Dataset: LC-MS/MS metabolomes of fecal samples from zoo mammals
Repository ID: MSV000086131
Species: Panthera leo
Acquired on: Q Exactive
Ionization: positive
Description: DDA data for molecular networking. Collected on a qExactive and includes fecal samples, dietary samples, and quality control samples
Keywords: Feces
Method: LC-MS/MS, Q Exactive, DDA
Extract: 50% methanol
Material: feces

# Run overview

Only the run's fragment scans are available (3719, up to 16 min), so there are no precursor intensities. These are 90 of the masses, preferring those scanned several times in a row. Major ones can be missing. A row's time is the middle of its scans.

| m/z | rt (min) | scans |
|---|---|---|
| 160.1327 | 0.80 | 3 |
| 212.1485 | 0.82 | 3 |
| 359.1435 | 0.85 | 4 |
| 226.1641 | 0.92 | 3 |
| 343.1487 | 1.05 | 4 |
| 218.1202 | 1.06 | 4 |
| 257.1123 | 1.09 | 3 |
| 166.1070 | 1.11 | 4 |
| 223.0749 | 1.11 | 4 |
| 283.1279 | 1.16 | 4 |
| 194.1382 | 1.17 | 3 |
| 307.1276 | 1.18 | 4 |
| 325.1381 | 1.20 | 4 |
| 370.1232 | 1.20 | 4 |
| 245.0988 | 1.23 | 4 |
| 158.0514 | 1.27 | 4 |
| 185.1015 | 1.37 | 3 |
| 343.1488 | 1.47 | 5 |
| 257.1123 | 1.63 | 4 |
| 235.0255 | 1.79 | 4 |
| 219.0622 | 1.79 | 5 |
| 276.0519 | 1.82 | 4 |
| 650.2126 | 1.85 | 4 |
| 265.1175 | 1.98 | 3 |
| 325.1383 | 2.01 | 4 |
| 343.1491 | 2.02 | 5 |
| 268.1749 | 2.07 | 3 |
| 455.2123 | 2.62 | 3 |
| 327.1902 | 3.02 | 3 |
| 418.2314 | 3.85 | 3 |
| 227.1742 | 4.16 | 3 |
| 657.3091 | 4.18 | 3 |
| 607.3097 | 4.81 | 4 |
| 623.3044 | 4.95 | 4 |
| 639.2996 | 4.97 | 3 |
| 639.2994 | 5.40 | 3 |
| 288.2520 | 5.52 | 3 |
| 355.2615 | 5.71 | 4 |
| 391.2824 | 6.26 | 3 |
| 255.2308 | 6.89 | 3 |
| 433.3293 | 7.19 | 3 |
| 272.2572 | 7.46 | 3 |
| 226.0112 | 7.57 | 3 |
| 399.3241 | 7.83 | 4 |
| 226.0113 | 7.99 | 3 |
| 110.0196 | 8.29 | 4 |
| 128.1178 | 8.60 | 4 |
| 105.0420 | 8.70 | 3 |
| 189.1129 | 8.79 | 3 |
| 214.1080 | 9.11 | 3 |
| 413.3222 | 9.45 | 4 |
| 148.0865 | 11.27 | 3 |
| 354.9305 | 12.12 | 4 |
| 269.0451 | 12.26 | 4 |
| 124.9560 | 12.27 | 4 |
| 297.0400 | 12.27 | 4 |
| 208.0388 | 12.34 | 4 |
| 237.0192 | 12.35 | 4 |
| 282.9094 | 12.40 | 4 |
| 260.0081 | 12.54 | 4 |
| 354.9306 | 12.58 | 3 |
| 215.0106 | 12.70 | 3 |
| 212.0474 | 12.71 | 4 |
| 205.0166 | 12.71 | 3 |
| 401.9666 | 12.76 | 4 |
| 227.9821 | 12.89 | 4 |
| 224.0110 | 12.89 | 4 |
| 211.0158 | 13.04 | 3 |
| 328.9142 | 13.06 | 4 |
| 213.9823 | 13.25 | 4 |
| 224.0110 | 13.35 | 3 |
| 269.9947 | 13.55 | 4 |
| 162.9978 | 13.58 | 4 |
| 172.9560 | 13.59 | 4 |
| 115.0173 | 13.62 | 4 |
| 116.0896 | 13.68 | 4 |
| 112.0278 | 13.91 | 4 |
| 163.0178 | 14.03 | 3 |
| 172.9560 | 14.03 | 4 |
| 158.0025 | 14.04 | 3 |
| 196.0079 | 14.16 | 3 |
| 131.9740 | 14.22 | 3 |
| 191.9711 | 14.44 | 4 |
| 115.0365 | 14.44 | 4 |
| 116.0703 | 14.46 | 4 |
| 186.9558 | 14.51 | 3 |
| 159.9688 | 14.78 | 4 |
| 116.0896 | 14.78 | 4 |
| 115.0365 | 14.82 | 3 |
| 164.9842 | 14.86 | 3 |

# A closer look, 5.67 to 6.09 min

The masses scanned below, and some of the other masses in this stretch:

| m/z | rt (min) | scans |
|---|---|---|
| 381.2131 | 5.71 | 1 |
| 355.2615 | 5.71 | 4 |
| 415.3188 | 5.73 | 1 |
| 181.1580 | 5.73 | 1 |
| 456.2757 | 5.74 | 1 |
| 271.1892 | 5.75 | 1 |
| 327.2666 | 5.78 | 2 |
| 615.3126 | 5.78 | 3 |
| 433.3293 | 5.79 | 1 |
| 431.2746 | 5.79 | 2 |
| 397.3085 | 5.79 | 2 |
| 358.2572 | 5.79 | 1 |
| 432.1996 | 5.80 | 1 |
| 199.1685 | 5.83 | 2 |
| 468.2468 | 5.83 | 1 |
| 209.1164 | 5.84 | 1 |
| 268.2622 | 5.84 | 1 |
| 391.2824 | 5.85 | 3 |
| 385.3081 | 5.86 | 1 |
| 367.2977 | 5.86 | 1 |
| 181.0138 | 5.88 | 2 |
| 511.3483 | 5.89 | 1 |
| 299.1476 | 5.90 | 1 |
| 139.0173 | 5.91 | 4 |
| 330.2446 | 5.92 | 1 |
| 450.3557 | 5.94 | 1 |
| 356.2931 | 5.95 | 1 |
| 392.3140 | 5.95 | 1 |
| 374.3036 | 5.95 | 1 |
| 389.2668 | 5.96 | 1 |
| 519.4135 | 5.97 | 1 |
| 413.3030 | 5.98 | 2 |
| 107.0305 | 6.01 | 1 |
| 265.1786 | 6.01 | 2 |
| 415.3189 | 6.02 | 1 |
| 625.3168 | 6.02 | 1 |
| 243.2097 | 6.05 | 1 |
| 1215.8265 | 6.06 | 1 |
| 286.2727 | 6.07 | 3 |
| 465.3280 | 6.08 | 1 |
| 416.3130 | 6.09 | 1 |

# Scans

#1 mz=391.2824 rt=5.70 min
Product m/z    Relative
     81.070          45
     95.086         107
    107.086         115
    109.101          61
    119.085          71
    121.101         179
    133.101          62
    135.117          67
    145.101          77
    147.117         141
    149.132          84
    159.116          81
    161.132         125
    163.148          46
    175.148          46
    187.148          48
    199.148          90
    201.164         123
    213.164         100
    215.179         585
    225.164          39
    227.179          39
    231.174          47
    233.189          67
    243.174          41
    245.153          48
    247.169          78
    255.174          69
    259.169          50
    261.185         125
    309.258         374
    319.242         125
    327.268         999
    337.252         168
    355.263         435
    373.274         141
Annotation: Putatively 12-Ketolithocholic acid (C24H38O4, [M+H]+): CC(CCC(=O)O)C1CCC2C3CCC4CC(O)CCC4(C)C3CC(=O)C12C. (Lipids and lipid-like molecules > Steroids and steroid derivatives).
Peak formulas, by exact mass: 95.086: C7H11+ | 107.086: C8H11+ | 109.101: C8H13+ | 119.085: C9H11+ | 121.101: C9H13+ | 133.101: C10H13+ | 135.117: C10H15+ | 145.101: C11H13+ | 147.117: C11H15+ | 149.132: C11H17+ | 159.116: C12H15+ | 161.132: C12H17+ | 163.148: C12H19+ | 175.148: C13H19+ | 187.148: C14H19+ | 199.148: C15H19+ | 201.164: C15H21+ | 213.164: C16H21+ | 215.179: C16H23+ | 227.179: C17H23+ | 245.153: C16H21O2+ | 247.169: C16H23O2+ | 259.169: C17H23O2+ | 261.185: C17H25O2+ | 309.258: C23H33+ | 319.242: C24H31+ | 327.268: C23H35O+ (loss of CH2O2 + H2O) | 337.252: C24H33O+ (loss of 3 H2O) | 355.263: C24H35O2+ (loss of 2 H2O) | 373.274: C24H37O3+ (loss of H2O)

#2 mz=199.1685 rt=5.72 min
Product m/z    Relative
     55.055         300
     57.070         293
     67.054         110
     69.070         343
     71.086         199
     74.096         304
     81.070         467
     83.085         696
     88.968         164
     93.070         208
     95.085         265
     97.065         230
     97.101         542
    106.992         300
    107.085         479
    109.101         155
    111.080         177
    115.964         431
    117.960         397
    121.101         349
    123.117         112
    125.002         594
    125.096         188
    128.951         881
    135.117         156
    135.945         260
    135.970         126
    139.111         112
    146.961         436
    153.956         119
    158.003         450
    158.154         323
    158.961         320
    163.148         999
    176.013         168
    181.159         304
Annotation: Tentatively 5-Dodecanolide, CCCCCCCC1CCCC(=O)O1 or a related isomer (C12H22O2, [M+H]+). Estimated probability 0.62.
Possible structures for C12H22O2 [M+H]+ (probability): 0.35 5-Dodecanolide, CCCCCCCC1CCCC(=O)O1 | 0.14 7-Hexyloxepan-2-one, CCCCCCC1CCCCC(=O)O1 | 0.08 gamma-Dodecalactone, CCCCCCCCC1CCC(=O)O1 | 0.43 other
Peak formulas, by exact mass: 55.055: C4H7+ | 57.070: C4H9+ | 67.054: C5H7+ | 69.070: C5H9+ | 71.086: C5H11+ | 81.070: C6H9+ | 83.085: C6H11+ | 93.070: C7H9+ | 95.085: C7H11+ | 97.065: C6H9O+ | 97.101: C7H13+ | 107.085: C8H11+ | 109.101: C8H13+ (loss of C4H10O2) | 111.080: C7H11O+ (loss of C5H12O) | 121.101: C9H13+ | 123.117: C9H15+ (loss of C3H8O2) | 125.096: C8H13O+ (loss of C4H10O) | 135.117: C10H15+ | 139.111: C9H15O+ (loss of C3H8O) | 163.148: C12H19+ (loss of 2 H2O) | 181.159: C12H21O+ (loss of H2O)

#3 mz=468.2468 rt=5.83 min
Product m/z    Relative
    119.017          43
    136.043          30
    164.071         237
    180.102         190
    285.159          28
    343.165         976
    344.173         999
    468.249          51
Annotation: Ranked ion formulas (unconfirmed): C26H34N3O5+, score 0.72. If right, neutral C26H33N3O5, [M+H]+. If C26H34N3O5+: assigned product ions: 343.165 C19H23N2O4+, 180.102 C10H14NO2+, 164.071 C9H10NO2+.

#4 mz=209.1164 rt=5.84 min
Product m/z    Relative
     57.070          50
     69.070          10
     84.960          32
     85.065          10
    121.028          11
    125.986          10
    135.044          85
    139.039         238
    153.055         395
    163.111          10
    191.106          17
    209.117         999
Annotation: The ion is C12H17O3+. Estimated probability 1.00.
Peak formulas, by exact mass: 57.070: C4H9+ | 135.044: C8H7O2+ (loss of C4H10O) | 139.039: C7H7O3+ (loss of C5H10) | 153.055: C8H9O3+ (loss of C4H8) | 191.106: C12H15O2+ (loss of H2O) | 209.117: C12H17O3+ (precursor)

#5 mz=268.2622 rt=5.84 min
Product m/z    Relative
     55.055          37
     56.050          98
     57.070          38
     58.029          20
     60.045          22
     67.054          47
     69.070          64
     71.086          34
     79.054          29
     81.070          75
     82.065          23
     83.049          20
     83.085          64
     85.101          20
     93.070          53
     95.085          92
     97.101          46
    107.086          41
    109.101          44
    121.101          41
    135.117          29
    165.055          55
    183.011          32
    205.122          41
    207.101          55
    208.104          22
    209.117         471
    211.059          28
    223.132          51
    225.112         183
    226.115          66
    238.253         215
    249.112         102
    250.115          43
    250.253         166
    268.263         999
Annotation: The ion is C17H34NO+.

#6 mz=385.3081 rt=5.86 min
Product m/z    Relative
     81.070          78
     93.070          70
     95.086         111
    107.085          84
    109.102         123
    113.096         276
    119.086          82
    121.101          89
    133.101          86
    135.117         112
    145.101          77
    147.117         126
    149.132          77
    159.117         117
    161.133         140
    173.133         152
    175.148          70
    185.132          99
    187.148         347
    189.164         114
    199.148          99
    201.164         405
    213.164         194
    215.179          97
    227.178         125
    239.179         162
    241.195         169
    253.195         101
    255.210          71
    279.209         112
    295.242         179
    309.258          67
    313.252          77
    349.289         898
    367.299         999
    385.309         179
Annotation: Tentatively CCC(=O)CCC(C)C1CCC2C3C(O)CC4CC(O)CCC4(C)C3CC(O)C12C or a related isomer (C26H44O4, [M+H-2H2O]+). Estimated probability 0.51. Likely class: Steroids and steroid derivatives.
Possible structures for C26H44O4 [M+H-2H2O]+ (probability): 0.27 CCC(=O)CCC(C)C1CCC2C3C(O)CC4CC(O)CCC4(C)C3CC(O)C12C | 0.05 CC(=O)CCC(C)C1CCC2C3C(O)CC4(C)CC(O)CCC4(C)C3CC(O)C12C | 0.68 other
Peak formulas, by exact mass: 81.070: C6H9+ | 93.070: C7H9+ | 95.086: C7H11+ | 107.085: C8H11+ | 109.102: C8H13+ | 113.096: C7H13O+ | 119.086: C9H11+ | 121.101: C9H13+ | 133.101: C10H13+ | 135.117: C10H15+ | 145.101: C11H13+ | 147.117: C11H15+ | 149.132: C11H17+ | 159.117: C12H15+ | 161.133: C12H17+ | 173.133: C13H17+ | 175.148: C13H19+ | 185.132: C14H17+ | 187.148: C14H19+ | 189.164: C14H21+ | 199.148: C15H19+ | 201.164: C15H21+ | 213.164: C16H21+ | 215.179: C16H23+ | 227.178: C17H23+ | 239.179: C18H23+ | 241.195: C18H25+ | 253.195: C19H25+ | 255.210: C19H27+ | 295.242: C22H31+ (loss of C4H10O2) | 309.258: C23H33+ (loss of C3H8O2) | 313.252: C22H33O+ (loss of C4H8O) | 349.289: C26H37+ (loss of 2 H2O) | 367.299: C26H39O+ (loss of H2O) | 385.309: C26H41O2+ (precursor)

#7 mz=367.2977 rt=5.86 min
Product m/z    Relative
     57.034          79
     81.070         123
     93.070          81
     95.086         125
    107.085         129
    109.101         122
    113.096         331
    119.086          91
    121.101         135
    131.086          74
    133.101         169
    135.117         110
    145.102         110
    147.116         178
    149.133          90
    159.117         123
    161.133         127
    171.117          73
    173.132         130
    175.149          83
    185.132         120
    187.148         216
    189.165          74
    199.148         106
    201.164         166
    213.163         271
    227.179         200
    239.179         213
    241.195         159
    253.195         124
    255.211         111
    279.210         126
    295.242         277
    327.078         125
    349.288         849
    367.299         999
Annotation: The ion is C26H39O+. Estimated probability 1.00. Likely class: Steroids and steroid derivatives.
Peak formulas, by exact mass: 57.034: C3H5O+ | 81.070: C6H9+ | 93.070: C7H9+ | 95.086: C7H11+ | 107.085: C8H11+ | 109.101: C8H13+ | 113.096: C7H13O+ | 119.086: C9H11+ | 121.101: C9H13+ | 131.086: C10H11+ | 133.101: C10H13+ | 135.117: C10H15+ | 145.102: C11H13+ | 147.116: C11H15+ | 149.133: C11H17+ | 159.117: C12H15+ | 161.133: C12H17+ | 171.117: C13H15+ | 173.132: C13H17+ | 175.149: C13H19+ | 185.132: C14H17+ | 187.148: C14H19+ | 189.165: C14H21+ | 199.148: C15H19+ | 201.164: C15H21+ | 213.163: C16H21+ | 227.179: C17H23+ | 239.179: C18H23+ | 241.195: C18H25+ | 253.195: C19H25+ | 255.211: C19H27+ | 279.210: C21H27+ (loss of C5H12O) | 295.242: C22H31+ (loss of C4H8O) | 349.288: C26H37+ (loss of H2O) | 367.299: C26H39O+ (precursor)

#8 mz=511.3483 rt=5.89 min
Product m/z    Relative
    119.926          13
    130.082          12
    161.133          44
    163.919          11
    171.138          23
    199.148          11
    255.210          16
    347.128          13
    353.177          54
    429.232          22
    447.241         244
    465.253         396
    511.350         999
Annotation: By mass alone: 171.138 C10H19O2+, 161.133 C12H17+.

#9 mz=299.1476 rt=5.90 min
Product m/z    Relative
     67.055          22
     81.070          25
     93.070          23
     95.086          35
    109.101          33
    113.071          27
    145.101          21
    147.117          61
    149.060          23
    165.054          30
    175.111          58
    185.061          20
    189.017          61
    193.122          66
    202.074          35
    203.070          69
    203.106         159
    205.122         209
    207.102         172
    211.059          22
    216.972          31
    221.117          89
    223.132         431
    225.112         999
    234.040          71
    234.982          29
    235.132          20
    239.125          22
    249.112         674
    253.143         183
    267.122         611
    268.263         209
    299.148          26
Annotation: Likely formula C15H22O6 ([M+H]+, ion C15H23O6+). Estimated probability 0.94.
Peak formulas, by exact mass: 147.117: C11H15+ | 175.111: C12H15O+ | 193.122: C12H17O2+ | 203.070: C12H11O3+ | 203.106: C13H15O2+ | 205.122: C13H17O2+ (loss of C2H6O4) | 207.102: C12H15O3+ (loss of C3H8O3) | 221.117: C13H17O3+ (loss of C2H6O3) | 223.132: C13H19O3+ (loss of C2H4O3) | 225.112: C12H17O4+ (loss of C3H6O2) | 249.112: C14H17O4+ | 253.143: C14H21O4+ (loss of CH2O2) | 267.122: C14H19O5+ (loss of CH4O) | 299.148: C15H23O6+ (precursor)

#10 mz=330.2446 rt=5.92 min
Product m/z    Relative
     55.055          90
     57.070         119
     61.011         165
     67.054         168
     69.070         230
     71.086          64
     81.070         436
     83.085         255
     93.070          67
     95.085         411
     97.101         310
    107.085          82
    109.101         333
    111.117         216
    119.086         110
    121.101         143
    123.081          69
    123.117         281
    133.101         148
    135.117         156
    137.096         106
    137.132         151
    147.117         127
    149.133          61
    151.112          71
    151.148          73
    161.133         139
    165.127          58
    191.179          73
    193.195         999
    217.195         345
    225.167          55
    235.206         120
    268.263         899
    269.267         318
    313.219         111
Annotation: Level 4: C18H35NO2S | [M+H]+.
Peak formulas, by exact mass: 55.055: C4H7+ | 57.070: C4H9+ | 61.011: C2H5S+ | 67.054: C5H7+ | 69.070: C5H9+ | 71.086: C5H11+ | 81.070: C6H9+ | 83.085: C6H11+ | 93.070: C7H9+ | 95.085: C7H11+ | 97.101: C7H13+ | 107.085: C8H11+ | 109.101: C8H13+ | 111.117: C8H15+ | 119.086: C9H11+ | 121.101: C9H13+ | 123.081: C8H11O+ | 123.117: C9H15+ | 133.101: C10H13+ | 135.117: C10H15+ | 137.096: C9H13O+ | 137.132: C10H17+ | 147.117: C11H15+ | 149.133: C11H17+ | 151.112: C10H15O+ | 151.148: C11H19+ | 161.133: C12H17+ | 165.127: C11H17O+ | 191.179: C14H23+ | 193.195: C14H25+ | 217.195: C16H25+ | 225.167: C14H25S+ | 235.206: C16H27O+ | 268.263: C17H34NO+ (loss of CH2OS) | 313.219: C18H33O2S+ (loss of NH3)

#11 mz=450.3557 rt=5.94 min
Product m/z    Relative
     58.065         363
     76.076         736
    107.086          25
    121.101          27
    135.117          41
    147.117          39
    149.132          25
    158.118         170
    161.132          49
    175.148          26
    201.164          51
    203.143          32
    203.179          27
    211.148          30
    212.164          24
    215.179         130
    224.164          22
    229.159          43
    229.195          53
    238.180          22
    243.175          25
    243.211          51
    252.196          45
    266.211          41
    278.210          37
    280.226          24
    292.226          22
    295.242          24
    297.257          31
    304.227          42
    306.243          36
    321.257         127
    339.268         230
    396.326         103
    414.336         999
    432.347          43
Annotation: The ion is C27H48NO4+. Estimated probability 1.00. Likely class: Steroids and steroid derivatives.
Peak formulas, by exact mass: 58.065: C3H8N+ | 76.076: C3H10NO+ | 135.117: C10H15+ | 158.118: C8H16NO2+ | 161.132: C12H17+ | 201.164: C15H21+ | 215.179: C16H23+ | 229.159: C16H21O+ | 229.195: C17H25+ | 243.211: C18H27+ | 252.196: C15H26NO2+ | 266.211: C16H28NO2+ | 304.227: C19H30NO2+ | 321.257: C24H33+ | 339.268: C24H35O+ | 396.326: C27H42NO+ (loss of 3 H2O) | 414.336: C27H44NO2+ (loss of 2 H2O) | 432.347: C27H46NO3+ (loss of H2O)

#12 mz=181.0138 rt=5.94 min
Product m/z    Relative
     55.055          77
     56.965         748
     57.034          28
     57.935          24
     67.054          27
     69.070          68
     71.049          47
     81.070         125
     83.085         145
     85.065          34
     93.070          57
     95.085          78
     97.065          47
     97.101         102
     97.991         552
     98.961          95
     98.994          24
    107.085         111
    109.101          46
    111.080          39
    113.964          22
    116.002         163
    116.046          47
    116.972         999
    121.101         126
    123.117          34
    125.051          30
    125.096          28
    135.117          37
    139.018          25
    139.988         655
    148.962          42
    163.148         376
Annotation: Reads as inorganic or metal-containing ion. Estimated probability 0.80.

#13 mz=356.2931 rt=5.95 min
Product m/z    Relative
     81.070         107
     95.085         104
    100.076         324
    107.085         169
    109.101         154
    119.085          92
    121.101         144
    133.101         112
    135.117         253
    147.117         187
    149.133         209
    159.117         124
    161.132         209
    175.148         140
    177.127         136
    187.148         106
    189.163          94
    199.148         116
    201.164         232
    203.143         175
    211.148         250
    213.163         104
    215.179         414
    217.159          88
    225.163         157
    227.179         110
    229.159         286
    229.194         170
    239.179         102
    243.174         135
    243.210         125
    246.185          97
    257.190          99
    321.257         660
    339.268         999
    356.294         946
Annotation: The ion is C24H38NO+. Estimated probability 0.99. Likely class: Steroids and steroid derivatives.
Peak formulas, by exact mass: 81.070: C6H9+ | 95.085: C7H11+ | 100.076: C5H10NO+ | 107.085: C8H11+ | 109.101: C8H13+ | 119.085: C9H11+ | 121.101: C9H13+ | 133.101: C10H13+ | 135.117: C10H15+ | 147.117: C11H15+ | 149.133: C11H17+ | 159.117: C12H15+ | 161.132: C12H17+ | 175.148: C13H19+ | 177.127: C12H17O+ | 187.148: C14H19+ | 189.163: C14H21+ | 199.148: C15H19+ | 201.164: C15H21+ | 203.143: C14H19O+ | 211.148: C16H19+ | 213.163: C16H21+ | 215.179: C16H23+ | 217.159: C15H21O+ | 225.163: C17H21+ | 227.179: C17H23+ | 229.159: C16H21O+ | 229.194: C17H25+ | 239.179: C18H23+ | 243.174: C17H23O+ | 243.210: C18H27+ | 246.185: C16H24NO+ | 257.190: C18H25O+ (loss of C6H13N) | 321.257: C24H33+ (loss of H2O + NH3) | 339.268: C24H35O+ (loss of NH3) | 356.294: C24H38NO+ (precursor)

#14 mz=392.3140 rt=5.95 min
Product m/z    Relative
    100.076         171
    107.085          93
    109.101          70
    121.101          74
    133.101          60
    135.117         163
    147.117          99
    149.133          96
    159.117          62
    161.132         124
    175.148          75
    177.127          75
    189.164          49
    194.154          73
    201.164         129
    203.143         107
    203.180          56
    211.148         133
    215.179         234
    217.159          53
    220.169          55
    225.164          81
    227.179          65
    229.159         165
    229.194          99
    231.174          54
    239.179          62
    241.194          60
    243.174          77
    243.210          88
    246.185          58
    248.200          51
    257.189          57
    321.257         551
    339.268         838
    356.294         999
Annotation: The ion is C24H42NO3+. Estimated probability 0.93. Likely class: Steroids and steroid derivatives.
Peak formulas, by exact mass: 100.076: C5H10NO+ | 107.085: C8H11+ | 109.101: C8H13+ | 121.101: C9H13+ | 133.101: C10H13+ | 135.117: C10H15+ | 147.117: C11H15+ | 149.133: C11H17+ | 159.117: C12H15+ | 161.132: C12H17+ | 175.148: C13H19+ | 177.127: C12H17O+ | 189.164: C14H21+ | 194.154: C12H20NO+ | 201.164: C15H21+ | 203.143: C14H19O+ | 203.180: C15H23+ | 211.148: C16H19+ | 215.179: C16H23+ | 217.159: C15H21O+ | 220.169: C14H22NO+ | 231.174: C16H23O+ | 243.210: C18H27+ | 246.185: C16H24NO+ | 248.200: C16H26NO+ | 321.257: C24H33+ | 339.268: C24H35O+ (loss of 2 H2O + NH3) | 356.294: C24H38NO+ (loss of 2 H2O)

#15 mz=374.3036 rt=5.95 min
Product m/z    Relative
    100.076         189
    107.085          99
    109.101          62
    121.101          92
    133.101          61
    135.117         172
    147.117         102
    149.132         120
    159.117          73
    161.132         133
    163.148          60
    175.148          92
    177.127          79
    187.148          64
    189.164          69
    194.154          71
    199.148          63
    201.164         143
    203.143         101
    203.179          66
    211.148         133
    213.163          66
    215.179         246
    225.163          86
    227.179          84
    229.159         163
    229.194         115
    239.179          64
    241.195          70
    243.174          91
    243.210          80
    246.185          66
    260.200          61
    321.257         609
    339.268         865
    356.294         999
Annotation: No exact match. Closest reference: glycodeoxycholic acid, CC(CCC(=O)NCC(=O)O)C1CCC2C3CCC4CC(O)CCC4(C)C3CC(O)C12C ([M+H-H2O]+ 432.3108), shifted by -58.0055 (-C2H2O2). That gives C24H40NO2+. The scaffold is a hypothesis.
Peak formulas, by exact mass: 100.076: C5H10NO+ | 107.085: C8H11+ | 109.101: C8H13+ | 121.101: C9H13+ | 133.101: C10H13+ | 135.117: C10H15+ | 147.117: C11H15+ | 149.132: C11H17+ | 159.117: C12H15+ | 161.132: C12H17+ | 175.148: C13H19+ | 177.127: C12H17O+ | 187.148: C14H19+ | 189.164: C14H21+ | 199.148: C15H19+ | 201.164: C15H21+ | 203.143: C14H19O+ | 203.179: C15H23+ | 213.163: C16H21+ | 215.179: C16H23+ | 227.179: C17H23+ | 229.159: C16H21O+ | 229.194: C17H25+ | 241.195: C18H25+ | 243.174: C17H23O+ | 243.210: C18H27+ | 246.185: C16H24NO+ | 321.257: C24H33+ (loss of 2 H2O + NH3) | 339.268: C24H35O+ (loss of H2O + NH3) | 356.294: C24H38NO+ (loss of H2O)

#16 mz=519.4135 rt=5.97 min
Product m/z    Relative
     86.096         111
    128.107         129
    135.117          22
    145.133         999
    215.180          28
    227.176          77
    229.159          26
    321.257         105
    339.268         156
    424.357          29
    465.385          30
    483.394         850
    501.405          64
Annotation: Level 3: related to the [M+H]+ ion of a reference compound, CC(CCC(=O)N1CCNCC1)C1CCC2C3C(O)CC4CC(O)CCC4(C)C3CCC12C, with +C3H6O (+58.0419 Da). Ion C31H55N2O4+, neutral C31H54N2O4. The formula is firmer than the structure.
Peak formulas, by exact mass: 128.107: C7H14NO+ | 135.117: C10H15+ | 145.133: C7H17N2O+ | 215.180: C16H23+ | 227.176: C12H23N2O2+ | 483.394: C31H51N2O2+ (loss of 2 H2O) | 501.405: C31H53N2O3+ (loss of H2O)

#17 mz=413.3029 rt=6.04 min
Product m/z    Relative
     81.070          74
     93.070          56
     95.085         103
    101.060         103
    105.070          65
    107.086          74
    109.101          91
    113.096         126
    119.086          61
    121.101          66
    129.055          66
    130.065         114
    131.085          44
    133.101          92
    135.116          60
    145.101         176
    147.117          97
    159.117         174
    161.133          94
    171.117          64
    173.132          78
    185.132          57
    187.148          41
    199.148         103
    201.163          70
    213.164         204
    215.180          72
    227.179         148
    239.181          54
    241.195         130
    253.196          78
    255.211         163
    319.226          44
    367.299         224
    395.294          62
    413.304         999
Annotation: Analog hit: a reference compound | CC(C=CC(=O)O)C1CCC2C3CCC4CC(O)CCC4(C)C3CC(O)C12C | [M+H-2H2O]+ | delta +58.0419 | +C3H6O. Ion formula C27H41O3+. The scaffold is a hypothesis.
Peak formulas, by exact mass: 95.085: C7H11+ | 105.070: C8H9+ | 107.086: C8H11+ | 109.101: C8H13+ | 119.086: C9H11+ | 121.101: C9H13+ | 131.085: C10H11+ | 133.101: C10H13+ | 135.116: C10H15+ | 145.101: C11H13+ | 147.117: C11H15+ | 159.117: C12H15+ | 161.133: C12H17+ | 171.117: C13H15+ | 173.132: C13H17+ | 185.132: C14H17+ | 187.148: C14H19+ | 199.148: C15H19+ | 201.163: C15H21+ | 213.164: C16H21+ | 215.180: C16H23+ | 227.179: C17H23+ | 241.195: C18H25+ | 253.196: C19H25+ | 255.211: C19H27+ | 367.299: C26H39O+ (loss of CH2O2) | 395.294: C27H39O2+ (loss of H2O) | 413.304: C27H41O3+ (precursor)

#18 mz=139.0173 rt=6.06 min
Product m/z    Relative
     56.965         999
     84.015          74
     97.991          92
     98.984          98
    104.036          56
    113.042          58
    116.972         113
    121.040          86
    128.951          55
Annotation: Likely calcium adduct ion: CaC4H7N2O+. Estimated probability 0.92.

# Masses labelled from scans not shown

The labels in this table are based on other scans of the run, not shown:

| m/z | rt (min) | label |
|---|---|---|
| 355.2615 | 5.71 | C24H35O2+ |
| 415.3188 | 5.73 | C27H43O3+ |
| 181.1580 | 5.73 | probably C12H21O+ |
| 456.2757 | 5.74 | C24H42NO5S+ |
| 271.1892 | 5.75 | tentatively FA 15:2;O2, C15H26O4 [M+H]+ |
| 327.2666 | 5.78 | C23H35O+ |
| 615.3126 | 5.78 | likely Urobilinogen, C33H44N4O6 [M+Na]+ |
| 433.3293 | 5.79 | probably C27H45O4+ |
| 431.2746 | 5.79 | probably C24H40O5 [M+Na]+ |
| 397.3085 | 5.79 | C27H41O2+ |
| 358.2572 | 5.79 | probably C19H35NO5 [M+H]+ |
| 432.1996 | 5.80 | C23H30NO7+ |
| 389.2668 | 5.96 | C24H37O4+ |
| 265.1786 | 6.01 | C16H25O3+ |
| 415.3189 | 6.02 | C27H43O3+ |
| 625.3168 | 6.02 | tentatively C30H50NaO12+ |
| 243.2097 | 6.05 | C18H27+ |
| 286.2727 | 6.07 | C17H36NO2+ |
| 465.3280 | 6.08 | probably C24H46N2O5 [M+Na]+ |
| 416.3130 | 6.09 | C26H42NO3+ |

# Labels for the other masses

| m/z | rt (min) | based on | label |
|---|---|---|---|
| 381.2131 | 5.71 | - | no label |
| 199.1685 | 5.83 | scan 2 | tentatively 5-Dodecanolide or an isomer, C12H22O2 [M+H]+ |
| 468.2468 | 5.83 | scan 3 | no label |
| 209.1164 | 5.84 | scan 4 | C12H17O3+ |
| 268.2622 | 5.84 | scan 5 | probably C17H34NO+ |
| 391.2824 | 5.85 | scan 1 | putatively 12-Ketolithocholic acid, C24H38O4 [M+H]+ |
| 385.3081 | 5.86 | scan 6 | tentatively CCC(=O)CCC(C)C1CCC2C3C(O)CC4CC(O)CCC4(C)C3CC(O)C12C or an isomer, C26H44O4 [M+H-2H2O]+ |
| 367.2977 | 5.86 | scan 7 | C26H39O+ |
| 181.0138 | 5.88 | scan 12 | probably an inorganic or metal-containing ion |
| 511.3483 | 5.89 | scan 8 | no label |
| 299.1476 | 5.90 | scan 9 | probably C15H22O6 [M+H]+ |
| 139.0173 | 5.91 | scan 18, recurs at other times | probably a calcium adduct ion (perhaps background, or a peak's tail) |
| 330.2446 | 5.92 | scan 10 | probably C18H35NO2S [M+H]+ |
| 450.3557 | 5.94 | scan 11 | C27H48NO4+ |
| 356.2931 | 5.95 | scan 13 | C24H38NO+ |
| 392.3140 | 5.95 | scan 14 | C24H42NO3+ |
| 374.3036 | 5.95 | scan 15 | C24H40NO2+ |
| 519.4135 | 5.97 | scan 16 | probably C31H54N2O4 [M+H]+ |
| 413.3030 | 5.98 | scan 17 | C27H41O3+ |
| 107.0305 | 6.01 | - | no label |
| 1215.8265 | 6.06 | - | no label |